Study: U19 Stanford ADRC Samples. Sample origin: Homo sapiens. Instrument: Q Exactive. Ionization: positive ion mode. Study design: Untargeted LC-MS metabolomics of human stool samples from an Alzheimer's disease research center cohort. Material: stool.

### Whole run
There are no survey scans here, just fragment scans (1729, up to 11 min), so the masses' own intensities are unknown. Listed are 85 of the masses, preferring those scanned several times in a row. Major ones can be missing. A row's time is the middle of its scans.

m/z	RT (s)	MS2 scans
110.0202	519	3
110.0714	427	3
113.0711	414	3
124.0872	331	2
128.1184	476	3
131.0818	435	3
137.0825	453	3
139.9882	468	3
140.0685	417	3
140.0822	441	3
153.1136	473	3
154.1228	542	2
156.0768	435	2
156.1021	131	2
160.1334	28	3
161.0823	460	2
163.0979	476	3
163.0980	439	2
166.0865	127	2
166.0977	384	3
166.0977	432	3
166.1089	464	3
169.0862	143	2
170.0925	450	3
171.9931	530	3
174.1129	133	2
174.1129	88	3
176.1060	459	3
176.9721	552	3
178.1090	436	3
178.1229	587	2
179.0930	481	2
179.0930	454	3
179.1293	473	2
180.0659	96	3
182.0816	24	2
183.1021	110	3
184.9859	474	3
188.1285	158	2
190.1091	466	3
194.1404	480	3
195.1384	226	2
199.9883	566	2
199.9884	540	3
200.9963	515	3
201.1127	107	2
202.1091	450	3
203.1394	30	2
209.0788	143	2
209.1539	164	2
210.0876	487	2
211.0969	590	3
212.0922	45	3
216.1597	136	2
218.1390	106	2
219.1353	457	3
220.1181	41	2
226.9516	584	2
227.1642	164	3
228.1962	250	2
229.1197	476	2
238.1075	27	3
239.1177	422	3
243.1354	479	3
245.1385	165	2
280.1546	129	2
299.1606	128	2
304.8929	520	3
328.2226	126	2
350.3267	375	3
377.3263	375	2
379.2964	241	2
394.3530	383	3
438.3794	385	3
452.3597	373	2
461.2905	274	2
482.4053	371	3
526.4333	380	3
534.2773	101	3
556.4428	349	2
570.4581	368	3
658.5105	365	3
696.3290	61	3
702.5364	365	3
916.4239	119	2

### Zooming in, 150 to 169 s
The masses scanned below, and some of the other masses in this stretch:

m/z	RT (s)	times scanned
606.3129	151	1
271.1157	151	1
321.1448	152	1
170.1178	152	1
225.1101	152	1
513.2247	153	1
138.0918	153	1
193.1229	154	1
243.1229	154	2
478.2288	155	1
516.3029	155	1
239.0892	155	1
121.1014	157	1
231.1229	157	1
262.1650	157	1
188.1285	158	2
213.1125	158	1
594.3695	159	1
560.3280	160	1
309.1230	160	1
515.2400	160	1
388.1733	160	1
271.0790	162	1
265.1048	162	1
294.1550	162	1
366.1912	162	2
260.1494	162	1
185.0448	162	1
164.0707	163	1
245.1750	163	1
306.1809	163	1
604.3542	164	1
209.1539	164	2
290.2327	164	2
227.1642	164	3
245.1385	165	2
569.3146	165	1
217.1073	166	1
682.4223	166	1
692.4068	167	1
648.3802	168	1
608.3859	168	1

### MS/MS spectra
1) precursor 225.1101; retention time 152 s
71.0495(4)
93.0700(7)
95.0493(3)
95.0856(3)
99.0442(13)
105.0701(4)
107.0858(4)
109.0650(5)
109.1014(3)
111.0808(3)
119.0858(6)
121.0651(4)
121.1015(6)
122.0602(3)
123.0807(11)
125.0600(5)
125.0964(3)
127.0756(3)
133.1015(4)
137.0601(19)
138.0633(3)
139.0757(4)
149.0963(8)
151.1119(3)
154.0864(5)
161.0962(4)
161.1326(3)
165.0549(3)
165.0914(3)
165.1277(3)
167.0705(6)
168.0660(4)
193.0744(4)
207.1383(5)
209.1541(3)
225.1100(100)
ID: Tentative composition C10H18NaO4+. This spectrum alone may not be enough to confirm it.
Peak formulas, by exact mass: 225.1100 C10H18NaO4+ precursor; 165.0914 C10H13O2+; 151.1119 C10H15O+; 149.0963 C10H13O+; 139.0757 C8H11O2+; 137.0601 C8H9O2+; 133.1015 C10H13+; 127.0756 C7H11O2+; 125.0964 C8H13O+; 125.0600 C7H9O2+; 123.0807 C8H11O+; 121.1015 C9H13+; 121.0651 C8H9O+; 119.0858 C9H11+; 111.0808 C7H11O+; 109.1014 C8H13+; 109.0650 C7H9O+; 107.0858 C8H11+; 105.0701 C8H9+; 99.0442 C5H7O2+; 95.0856 C7H11+; 95.0493 C6H7O+; 93.0700 C7H9+; 71.0495 C4H7O+

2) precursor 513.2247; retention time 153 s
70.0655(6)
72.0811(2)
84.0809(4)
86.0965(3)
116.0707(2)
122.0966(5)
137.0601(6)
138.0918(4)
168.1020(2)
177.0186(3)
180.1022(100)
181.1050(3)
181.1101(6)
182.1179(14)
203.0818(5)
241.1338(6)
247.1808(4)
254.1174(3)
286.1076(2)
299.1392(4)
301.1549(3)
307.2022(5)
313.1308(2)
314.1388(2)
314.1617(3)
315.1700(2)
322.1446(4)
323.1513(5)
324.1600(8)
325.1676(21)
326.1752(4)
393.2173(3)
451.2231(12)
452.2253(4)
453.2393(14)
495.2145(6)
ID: Low-mass fragments fit 137.0601 C8H9O2+, 70.0655 C4H8N+. Candidate ion formulas, none certain: C27H33N2O8+ 0.36. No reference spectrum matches.

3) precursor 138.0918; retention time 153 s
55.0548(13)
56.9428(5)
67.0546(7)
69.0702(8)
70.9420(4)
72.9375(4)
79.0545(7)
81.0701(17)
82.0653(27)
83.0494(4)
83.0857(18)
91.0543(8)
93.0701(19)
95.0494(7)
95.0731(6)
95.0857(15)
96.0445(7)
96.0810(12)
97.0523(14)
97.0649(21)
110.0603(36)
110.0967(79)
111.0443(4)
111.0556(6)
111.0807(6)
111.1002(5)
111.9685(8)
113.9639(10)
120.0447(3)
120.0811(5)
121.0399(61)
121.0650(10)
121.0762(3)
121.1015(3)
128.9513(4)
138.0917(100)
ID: Tentative composition C8H12NO+.
Peak formulas, by exact mass: 138.0917 C8H12NO+ precursor; 121.0650 C8H9O+; 120.0811 C8H10N+; 111.0807 C7H11O+; 110.0967 C7H12N+; 110.0603 C6H8NO+; 97.0649 C6H9O+; 96.0810 C6H10N+; 96.0445 C5H6NO+; 95.0857 C7H11+; 95.0494 C6H7O+; 93.0701 C7H9+; 91.0543 C7H7+; 83.0857 C6H11+; 83.0494 C5H7O+; 82.0653 C5H8N+; 81.0701 C6H9+; 79.0545 C6H7+; 69.0702 C5H9+; 67.0546 C5H7+; 55.0548 C4H7+

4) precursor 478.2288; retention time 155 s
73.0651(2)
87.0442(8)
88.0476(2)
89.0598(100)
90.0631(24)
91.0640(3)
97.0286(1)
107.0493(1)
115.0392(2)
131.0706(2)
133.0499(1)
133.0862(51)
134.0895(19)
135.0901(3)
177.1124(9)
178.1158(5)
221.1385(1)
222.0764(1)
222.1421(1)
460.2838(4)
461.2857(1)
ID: [M+NH4]+ of C21H32O11; a weak lead is CC(CCc1ccc(O)cc1)OC1OC(COC2OCC(O)(CO)C2O)C(O)C(O)C1O or something close to it.
Peak formulas, by exact mass: 177.1124 C8H17O4+; 133.0862 C6H13O3+; 89.0598 C4H9O2+; 87.0442 C4H7O2+
Possible structures for C21H32O11 [M+NH4]+ (probability): CC(CCc1ccc(O)cc1)OC1OC(COC2OCC(O)(CO)C2O)C(O)C(O)C1O, p=0.21; none of these, p=0.79

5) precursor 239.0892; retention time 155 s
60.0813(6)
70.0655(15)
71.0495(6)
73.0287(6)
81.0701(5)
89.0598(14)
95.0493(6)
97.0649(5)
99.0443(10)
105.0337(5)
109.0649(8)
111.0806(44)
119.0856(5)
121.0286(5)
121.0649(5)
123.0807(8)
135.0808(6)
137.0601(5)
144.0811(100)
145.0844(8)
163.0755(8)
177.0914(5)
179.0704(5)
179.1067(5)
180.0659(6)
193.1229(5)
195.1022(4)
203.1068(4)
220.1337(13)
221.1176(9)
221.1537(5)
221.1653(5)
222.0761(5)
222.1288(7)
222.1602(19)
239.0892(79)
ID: Low-mass fragments fit 144.0811 C10H10N+, 123.0807 C8H11O+, 111.0806 C7H11O+, 109.0649 C7H9O+, 99.0443 C5H7O2+, 97.0649 C6H9O+, 95.0493 C6H7O+, 89.0598 C4H9O2+, 73.0287 C3H5O2+, 71.0495 C4H7O+, 70.0655 C4H8N+, 60.0813 C3H10N+. Formula: undetermined. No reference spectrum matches.

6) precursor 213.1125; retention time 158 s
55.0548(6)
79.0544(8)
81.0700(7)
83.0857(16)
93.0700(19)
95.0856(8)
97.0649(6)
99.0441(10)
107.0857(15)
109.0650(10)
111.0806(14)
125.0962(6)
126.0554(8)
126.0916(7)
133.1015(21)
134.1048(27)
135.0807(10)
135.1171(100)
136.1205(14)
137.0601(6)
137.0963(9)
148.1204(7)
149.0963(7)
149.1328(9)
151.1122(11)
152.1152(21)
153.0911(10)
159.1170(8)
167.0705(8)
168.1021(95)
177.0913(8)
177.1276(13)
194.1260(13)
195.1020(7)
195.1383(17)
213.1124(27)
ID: C11H17O4+; most likely C11H16O4 as [M+H]+. No structure assigned.
Peak formulas, by exact mass: 213.1124 C11H17O4+ precursor; 195.1020 C11H15O3+; 177.0913 C11H13O2+; 167.0705 C9H11O3+; 153.0911 C9H13O2+; 151.1122 C10H15O+; 149.0963 C10H13O+; 137.0963 C9H13O+; 137.0601 C8H9O2+; 135.1171 C10H15+; 135.0807 C9H11O+; 133.1015 C10H13+; 125.0962 C8H13O+; 111.0806 C7H11O+; 109.0650 C7H9O+; 107.0857 C8H11+; 99.0441 C5H7O2+; 97.0649 C6H9O+; 95.0856 C7H11+; 93.0700 C7H9+; 83.0857 C6H11+; 81.0700 C6H9+; 79.0544 C6H7+; 55.0548 C4H7+
Possible structures for C11H16O4 [M+H]+ (probability): 4-(3-hydroxypropyl)-2,6-dimethoxyphenol, COc1cc(CCCO)cc(OC)c1O, p=0.15; none of these, p=0.85

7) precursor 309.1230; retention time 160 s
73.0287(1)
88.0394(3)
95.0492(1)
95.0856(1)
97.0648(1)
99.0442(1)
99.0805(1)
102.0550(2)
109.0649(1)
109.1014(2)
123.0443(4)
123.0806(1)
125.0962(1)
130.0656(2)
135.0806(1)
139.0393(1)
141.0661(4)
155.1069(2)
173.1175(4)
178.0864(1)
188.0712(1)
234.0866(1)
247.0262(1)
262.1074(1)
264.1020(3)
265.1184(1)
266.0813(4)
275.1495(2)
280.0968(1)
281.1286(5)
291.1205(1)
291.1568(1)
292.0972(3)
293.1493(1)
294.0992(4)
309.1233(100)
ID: Losses from the precursor: NH3 to 292.0972, CO to 281.1286, CH3NO to 264.1020. Candidate ion formulas, none certain: C18H17N2O3+ 0.68. If right, neutral C18H16N2O3, [M+H]+. Assuming C18H17N2O3+: fragments: 292.0972 C18H14NO3+, 281.1286 C17H17N2O2+, 280.0968 C17H14NO3+, 266.0813 C16H12NO3+, 264.1020 C17H14NO2+, 188.0712 C11H10NO2+, 178.0864 C10H12NO2+, 141.0661 C6H9N2O2+, 139.0393 C7H7O3+, 135.0806 C9H11O+, 130.0656 C9H8N+, 123.0806 C8H11O+, 123.0443 C7H7O2+, 109.0649 C7H9O+, 102.0550 C4H8NO2+, 99.0805 C6H11O+, 99.0442 C5H7O2+, 97.0648 C6H9O+, 95.0856 C7H11+, 95.0492 C6H7O+, 88.0394 C3H6NO2+, 73.0287 C3H5O2+. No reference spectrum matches.

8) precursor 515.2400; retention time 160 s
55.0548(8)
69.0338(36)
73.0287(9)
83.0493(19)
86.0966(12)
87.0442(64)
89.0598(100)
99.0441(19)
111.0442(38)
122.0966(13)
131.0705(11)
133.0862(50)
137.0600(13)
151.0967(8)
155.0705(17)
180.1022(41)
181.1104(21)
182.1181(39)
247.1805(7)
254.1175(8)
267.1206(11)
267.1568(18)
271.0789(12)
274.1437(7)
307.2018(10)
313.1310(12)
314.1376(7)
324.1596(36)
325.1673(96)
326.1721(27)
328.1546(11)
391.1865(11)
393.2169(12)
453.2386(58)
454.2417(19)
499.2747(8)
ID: Candidate ion formulas, none certain: C27H35N2O8+ 0.53. If right, neutral C27H34N2O8, [M+H]+. Assuming C27H35N2O8+: fragments: 453.2386 C26H33N2O5+, 393.2169 C24H29N2O3+, 391.1865 C20H27N2O6+, 328.1546 C19H22NO4+, 324.1596 C20H22NO3+, 307.2018 C17H27N2O3+, 274.1437 C16H20NO3+, 254.1175 C16H16NO2+, 247.1805 C15H23N2O+, 182.1181 C10H16NO2+, 180.1022 C10H14NO2+, 155.0705 C8H11O3+, 151.0967 C6H15O4+, 137.0600 C8H9O2+, 131.0705 C6H11O3+, 122.0966 C8H12N+, 111.0442 C6H7O2+, 99.0441 C5H7O2+, 87.0442 C4H7O2+, 86.0966 C5H12N+, 83.0493 C5H7O+, 73.0287 C3H5O2+, 69.0338 C4H5O+, 55.0548 C4H7+. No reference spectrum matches.

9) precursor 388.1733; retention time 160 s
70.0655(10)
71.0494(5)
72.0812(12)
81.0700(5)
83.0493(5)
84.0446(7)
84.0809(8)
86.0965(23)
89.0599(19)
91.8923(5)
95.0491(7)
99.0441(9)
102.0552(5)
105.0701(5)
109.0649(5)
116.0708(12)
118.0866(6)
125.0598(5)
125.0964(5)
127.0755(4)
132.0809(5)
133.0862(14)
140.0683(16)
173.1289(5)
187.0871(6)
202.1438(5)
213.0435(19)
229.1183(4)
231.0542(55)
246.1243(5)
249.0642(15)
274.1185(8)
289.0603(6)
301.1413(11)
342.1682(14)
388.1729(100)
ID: Tentative composition C19H27NNaO6+. Another ion of the same compound would help confirm this.
Peak formulas, by exact mass: 388.1729 C19H27NNaO6+ precursor; 342.1682 C18H25NNaO4+; 301.1413 C16H22NaO4+; 274.1185 C14H19NaO4+•; 249.0642 C12H11NO5+•; 202.1438 C10H20NO3+; 140.0683 C5H11NNaO2+; 133.0862 C6H13O3+; 132.0809 C9H10N+; 127.0755 C7H11O2+; 125.0964 C8H13O+; 125.0598 C7H9O2+; 118.0866 C5H12NO2+; 116.0708 C5H10NO2+; 109.0649 C7H9O+; 105.0701 C8H9+; 102.0552 C4H8NO2+; 99.0441 C5H7O2+; 95.0491 C6H7O+; 89.0599 C4H9O2+; 86.0965 C5H12N+; 84.0809 C5H10N+; 84.0446 C4H6NO+; 83.0493 C5H7O+; 81.0700 C6H9+; 72.0812 C4H10N+; 71.0494 C4H7O+; 70.0655 C4H8N+

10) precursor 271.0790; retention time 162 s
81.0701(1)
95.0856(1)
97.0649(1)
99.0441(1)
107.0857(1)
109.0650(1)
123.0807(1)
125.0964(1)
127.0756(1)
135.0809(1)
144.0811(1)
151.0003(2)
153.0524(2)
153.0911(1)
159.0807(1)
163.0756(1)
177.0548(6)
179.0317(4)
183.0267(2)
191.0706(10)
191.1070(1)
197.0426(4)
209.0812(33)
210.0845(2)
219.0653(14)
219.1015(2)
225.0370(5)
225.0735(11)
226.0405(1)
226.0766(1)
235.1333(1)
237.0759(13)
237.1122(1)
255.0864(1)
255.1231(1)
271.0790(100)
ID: C10H16NaO7+; most likely C10H16O7 as [M+Na]+. No structure assigned.

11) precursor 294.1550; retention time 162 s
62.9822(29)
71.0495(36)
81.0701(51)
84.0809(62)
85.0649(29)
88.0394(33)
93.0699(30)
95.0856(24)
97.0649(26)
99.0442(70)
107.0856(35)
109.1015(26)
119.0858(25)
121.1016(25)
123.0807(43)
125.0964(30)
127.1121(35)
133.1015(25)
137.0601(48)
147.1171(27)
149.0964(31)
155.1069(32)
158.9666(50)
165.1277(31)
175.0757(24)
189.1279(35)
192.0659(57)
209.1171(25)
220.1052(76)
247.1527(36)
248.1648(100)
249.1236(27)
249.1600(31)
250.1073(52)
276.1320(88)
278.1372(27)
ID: Tentative composition C12H24NO7+. Another ion of the same compound would help confirm this.
Peak formulas, by exact mass: 192.0659 C10H10NO3+; 175.0757 C11H11O2+; 165.1277 C11H17O+; 155.1069 C9H15O2+; 149.0964 C10H13O+; 147.1171 C11H15+; 137.0601 C8H9O2+; 133.1015 C10H13+; 127.1121 C8H15O+; 125.0964 C8H13O+; 123.0807 C8H11O+; 121.1016 C9H13+; 119.0858 C9H11+; 109.1015 C8H13+; 107.0856 C8H11+; 99.0442 C5H7O2+; 97.0649 C6H9O+; 95.0856 C7H11+; 93.0699 C7H9+; 88.0394 C3H6NO2+; 85.0649 C5H9O+; 84.0809 C5H10N+; 81.0701 C6H9+; 71.0495 C4H7O+

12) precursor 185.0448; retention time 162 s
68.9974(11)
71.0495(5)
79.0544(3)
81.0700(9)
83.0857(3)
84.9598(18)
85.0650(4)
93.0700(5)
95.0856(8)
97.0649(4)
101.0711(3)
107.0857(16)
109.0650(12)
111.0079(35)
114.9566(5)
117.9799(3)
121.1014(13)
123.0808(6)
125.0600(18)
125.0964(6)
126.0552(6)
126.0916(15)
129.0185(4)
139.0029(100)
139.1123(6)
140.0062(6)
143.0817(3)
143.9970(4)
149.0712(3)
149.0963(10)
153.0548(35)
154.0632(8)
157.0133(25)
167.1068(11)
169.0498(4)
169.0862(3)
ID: Tentative composition C8H9O5+.
Peak formulas, by exact mass: 157.0133 C6H5O5+; 111.0079 C5H3O3+; 85.0650 C5H9O+; 71.0495 C4H7O+; 68.9974 C3HO2+
Possible structures for C8H8O5 [M+H]+ (probability): ethyl 4,6-dioxopyran-2-carboxylate, CCOC(=O)C1=CC(=O)CC(=O)O1, p=0.04; ethyl (2E)-2-(4-hydroxy-5-oxofuran-2-ylidene)acetate, CCOC(=O)C=C1C=C(O)C(=O)O1, p=0.04; ethyl 2-(2,5-dioxofuran-3-yl)acetate, CCOC(=O)CC1=CC(=O)OC1=O, p=0.03; none of these, p=0.89

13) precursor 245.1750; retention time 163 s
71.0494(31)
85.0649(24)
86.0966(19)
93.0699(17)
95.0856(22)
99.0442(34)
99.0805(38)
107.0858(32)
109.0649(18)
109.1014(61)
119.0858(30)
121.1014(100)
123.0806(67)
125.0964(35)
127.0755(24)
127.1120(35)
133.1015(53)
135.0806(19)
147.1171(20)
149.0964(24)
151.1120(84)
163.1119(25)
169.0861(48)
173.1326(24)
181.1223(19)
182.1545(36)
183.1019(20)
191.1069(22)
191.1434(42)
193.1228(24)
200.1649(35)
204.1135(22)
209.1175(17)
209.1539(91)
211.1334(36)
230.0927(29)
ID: Losses from the precursor: 2 H2O to 209.1539, 3 H2O to 191.1434. Low-mass fragments fit 127.1120 C8H15O+, 127.0755 C7H11O2+, 125.0964 C8H13O+, 109.1014 C8H13+, 99.0805 C6H11O+, 99.0442 C5H7O2+, 95.0856 C7H11+, 86.0966 C5H12N+, 85.0649 C5H9O+, 71.0494 C4H7O+. Often a marker: 86.0966 (leucine or isoleucine immonium); isomers are possible. Formula: undetermined. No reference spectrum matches.

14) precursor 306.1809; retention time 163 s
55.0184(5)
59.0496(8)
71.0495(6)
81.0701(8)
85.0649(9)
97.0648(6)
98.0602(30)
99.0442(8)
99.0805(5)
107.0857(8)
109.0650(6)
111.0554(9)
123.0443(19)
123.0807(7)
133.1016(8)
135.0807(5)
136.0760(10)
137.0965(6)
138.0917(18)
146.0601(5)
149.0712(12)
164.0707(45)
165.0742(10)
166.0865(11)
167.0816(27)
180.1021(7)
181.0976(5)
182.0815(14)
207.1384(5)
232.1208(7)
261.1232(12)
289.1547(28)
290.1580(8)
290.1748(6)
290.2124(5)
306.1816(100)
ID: C16H24N3O3+; most likely C16H23N3O3 as [M+H]+. No structure assigned. This scan alone may not settle the call.
Peak formulas, by exact mass: 306.1816 C16H24N3O3+ precursor; 289.1547 C16H21N2O3+; 261.1232 C14H17N2O3+; 232.1208 C13H16N2O2+•; 207.1384 C13H19O2+; 182.0815 C9H12NO3+; 181.0976 C9H13N2O2+; 180.1021 C10H14NO2+; 167.0816 C8H11N2O2+; 166.0865 C9H12NO2+; 164.0707 C9H10NO2+; 149.0712 C8H9N2O+; 146.0601 C9H8NO+; 138.0917 C8H12NO+; 137.0965 C9H13O+; 136.0760 C8H10NO+; 135.0807 C9H11O+; 133.1016 C10H13+; 123.0807 C8H11O+; 123.0443 C7H7O2+; 111.0554 C5H7N2O+; 109.0650 C7H9O+; 107.0857 C8H11+; 99.0805 C6H11O+; 99.0442 C5H7O2+; 98.0602 C5H8NO+; 97.0648 C6H9O+; 85.0649 C5H9O+; 81.0701 C6H9+; 71.0495 C4H7O+; 59.0496 C3H7O+; 55.0184 C3H3O+

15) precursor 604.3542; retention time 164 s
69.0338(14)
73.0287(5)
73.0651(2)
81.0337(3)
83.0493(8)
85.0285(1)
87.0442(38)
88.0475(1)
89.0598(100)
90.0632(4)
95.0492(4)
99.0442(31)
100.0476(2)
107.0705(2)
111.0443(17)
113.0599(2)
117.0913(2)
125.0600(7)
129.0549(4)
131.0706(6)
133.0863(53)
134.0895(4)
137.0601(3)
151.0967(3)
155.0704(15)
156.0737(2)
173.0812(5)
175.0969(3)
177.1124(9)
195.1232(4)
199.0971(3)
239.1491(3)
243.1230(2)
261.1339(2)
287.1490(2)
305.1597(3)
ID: C26H54NO14+; most likely C26H50O14 as [M+NH4]+. No structure assigned.
Peak formulas, by exact mass: 177.1124 C8H17O4+; 173.0812 C8H13O4+; 155.0704 C8H11O3+; 133.0863 C6H13O3+; 131.0706 C6H11O3+; 125.0600 C7H9O2+; 111.0443 C6H7O2+; 99.0442 C5H7O2+; 89.0598 C4H9O2+; 87.0442 C4H7O2+; 83.0493 C5H7O+; 73.0287 C3H5O2+; 69.0338 C4H5O+

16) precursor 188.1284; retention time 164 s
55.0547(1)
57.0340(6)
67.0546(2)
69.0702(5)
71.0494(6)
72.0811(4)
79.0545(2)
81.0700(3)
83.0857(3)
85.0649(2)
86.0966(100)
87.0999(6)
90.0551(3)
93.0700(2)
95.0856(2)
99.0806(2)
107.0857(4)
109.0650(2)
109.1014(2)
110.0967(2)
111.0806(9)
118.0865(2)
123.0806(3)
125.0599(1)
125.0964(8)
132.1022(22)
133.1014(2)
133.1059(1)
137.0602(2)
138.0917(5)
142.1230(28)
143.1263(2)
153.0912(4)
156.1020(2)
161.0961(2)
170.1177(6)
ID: C9H18NO3+; most likely C9H17NO3 as [M+H]+. No structure assigned.
Peak formulas, by exact mass: 170.1177 C9H16NO2+; 153.0912 C9H13O2+; 142.1230 C8H16NO+; 138.0917 C8H12NO+; 132.1022 C6H14NO2+; 125.0964 C8H13O+; 111.0806 C7H11O+; 107.0857 C8H11+; 86.0966 C5H12N+; 71.0494 C4H7O+; 69.0702 C5H9+; 57.0340 C3H5O+
Possible structures for C9H17NO3 [M+H]+ (probability): 4-methyl-2-(propanoylamino)pentanoic acid, CCC(=O)NC(CC(C)C)C(=O)O, p=0.20; none of these, p=0.80

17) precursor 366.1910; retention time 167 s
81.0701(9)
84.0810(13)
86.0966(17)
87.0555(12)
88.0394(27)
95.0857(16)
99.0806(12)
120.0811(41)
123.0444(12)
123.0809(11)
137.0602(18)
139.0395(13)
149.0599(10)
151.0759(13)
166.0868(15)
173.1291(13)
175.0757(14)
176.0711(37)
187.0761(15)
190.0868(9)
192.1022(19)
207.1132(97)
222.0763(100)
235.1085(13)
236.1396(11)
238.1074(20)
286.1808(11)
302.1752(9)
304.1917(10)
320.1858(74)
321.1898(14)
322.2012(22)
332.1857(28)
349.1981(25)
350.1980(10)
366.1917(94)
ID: Tentative composition C19H28NO6+.
Peak formulas, by exact mass: 366.1917 C19H28NO6+ precursor; 322.2012 C18H28NO4+; 320.1858 C18H26NO4+; 304.1917 C18H26NO3+; 302.1752 C18H24NO3+; 286.1808 C18H24NO2+; 238.1074 C12H16NO4+; 222.0763 C11H12NO4+; 192.1022 C11H14NO2+; 190.0868 C11H12NO2+; 187.0761 C12H11O2+; 176.0711 C10H10NO2+; 175.0757 C11H11O2+; 166.0868 C9H12NO2+; 151.0759 C9H11O2+; 149.0599 C9H9O2+; 139.0395 C7H7O3+; 137.0602 C8H9O2+; 123.0809 C8H11O+; 123.0444 C7H7O2+; 120.0811 C8H10N+; 99.0806 C6H11O+; 95.0857 C7H11+; 88.0394 C3H6NO2+; 86.0966 C5H12N+; 84.0810 C5H10N+; 81.0701 C6H9+
Possible structures for C19H27NO6 [M+H]+ (probability): Harzianic acid, CCCC=CC=CC(O)=C1C(=O)C(CC(O)(C(=O)O)C(C)C)N(C)C1=O, p=0.30; none of these, p=0.70

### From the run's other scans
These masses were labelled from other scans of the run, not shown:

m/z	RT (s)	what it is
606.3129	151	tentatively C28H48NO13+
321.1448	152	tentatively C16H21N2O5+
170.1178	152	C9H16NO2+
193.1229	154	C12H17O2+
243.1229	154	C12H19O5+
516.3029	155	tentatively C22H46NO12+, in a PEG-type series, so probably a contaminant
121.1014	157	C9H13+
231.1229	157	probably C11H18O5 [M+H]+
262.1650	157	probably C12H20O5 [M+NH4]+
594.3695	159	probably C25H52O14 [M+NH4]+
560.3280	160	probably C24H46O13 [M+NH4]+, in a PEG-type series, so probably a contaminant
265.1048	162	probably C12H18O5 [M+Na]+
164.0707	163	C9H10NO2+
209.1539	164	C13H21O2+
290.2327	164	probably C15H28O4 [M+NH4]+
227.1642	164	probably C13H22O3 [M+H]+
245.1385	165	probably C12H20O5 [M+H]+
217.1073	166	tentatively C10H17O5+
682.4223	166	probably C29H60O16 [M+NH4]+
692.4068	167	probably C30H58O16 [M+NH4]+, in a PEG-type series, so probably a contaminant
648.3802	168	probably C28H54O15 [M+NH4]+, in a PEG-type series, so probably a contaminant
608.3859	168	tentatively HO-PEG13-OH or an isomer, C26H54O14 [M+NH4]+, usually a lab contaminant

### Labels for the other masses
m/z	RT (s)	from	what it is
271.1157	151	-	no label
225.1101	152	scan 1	tentatively C10H18NaO4+
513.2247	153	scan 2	no label
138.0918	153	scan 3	tentatively C8H12NO+
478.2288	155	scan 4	tentatively CC(CCc1ccc(O)cc1)OC1OC(COC2OCC(O)(CO)C2O)C(O)C(O)C1O or an isomer, C21H32O11 [M+NH4]+
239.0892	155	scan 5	no label
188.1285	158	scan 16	probably C9H17NO3 [M+H]+
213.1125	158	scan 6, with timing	probably [M+H-H2O]+ of the molecule that gives 231.1229 (C11H18O5)
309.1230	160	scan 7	no label
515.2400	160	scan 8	no label
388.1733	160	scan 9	tentatively C19H27NNaO6+
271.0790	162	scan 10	probably C10H16O7 [M+Na]+
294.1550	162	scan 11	tentatively C12H24NO7+
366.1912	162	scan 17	tentatively C19H28NO6+
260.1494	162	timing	probably [M+NH4]+ of the molecule that gives 265.1048 (C12H18O5)
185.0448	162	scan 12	tentatively C8H9O5+
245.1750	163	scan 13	no label
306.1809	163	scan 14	probably C16H23N3O3 [M+H]+
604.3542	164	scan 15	probably C26H50O14 [M+NH4]+, in a PEG-type series, so probably a contaminant
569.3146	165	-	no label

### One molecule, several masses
- At 157 s, 2 masses probably come from one molecule, C11H18O5: 231.1229 [M+H]+ and 213.1125 [M+H-H2O]+.
- At 162 s, 2 masses probably come from one molecule, C12H18O5: 265.1048 [M+Na]+ and 260.1494 [M+NH4]+.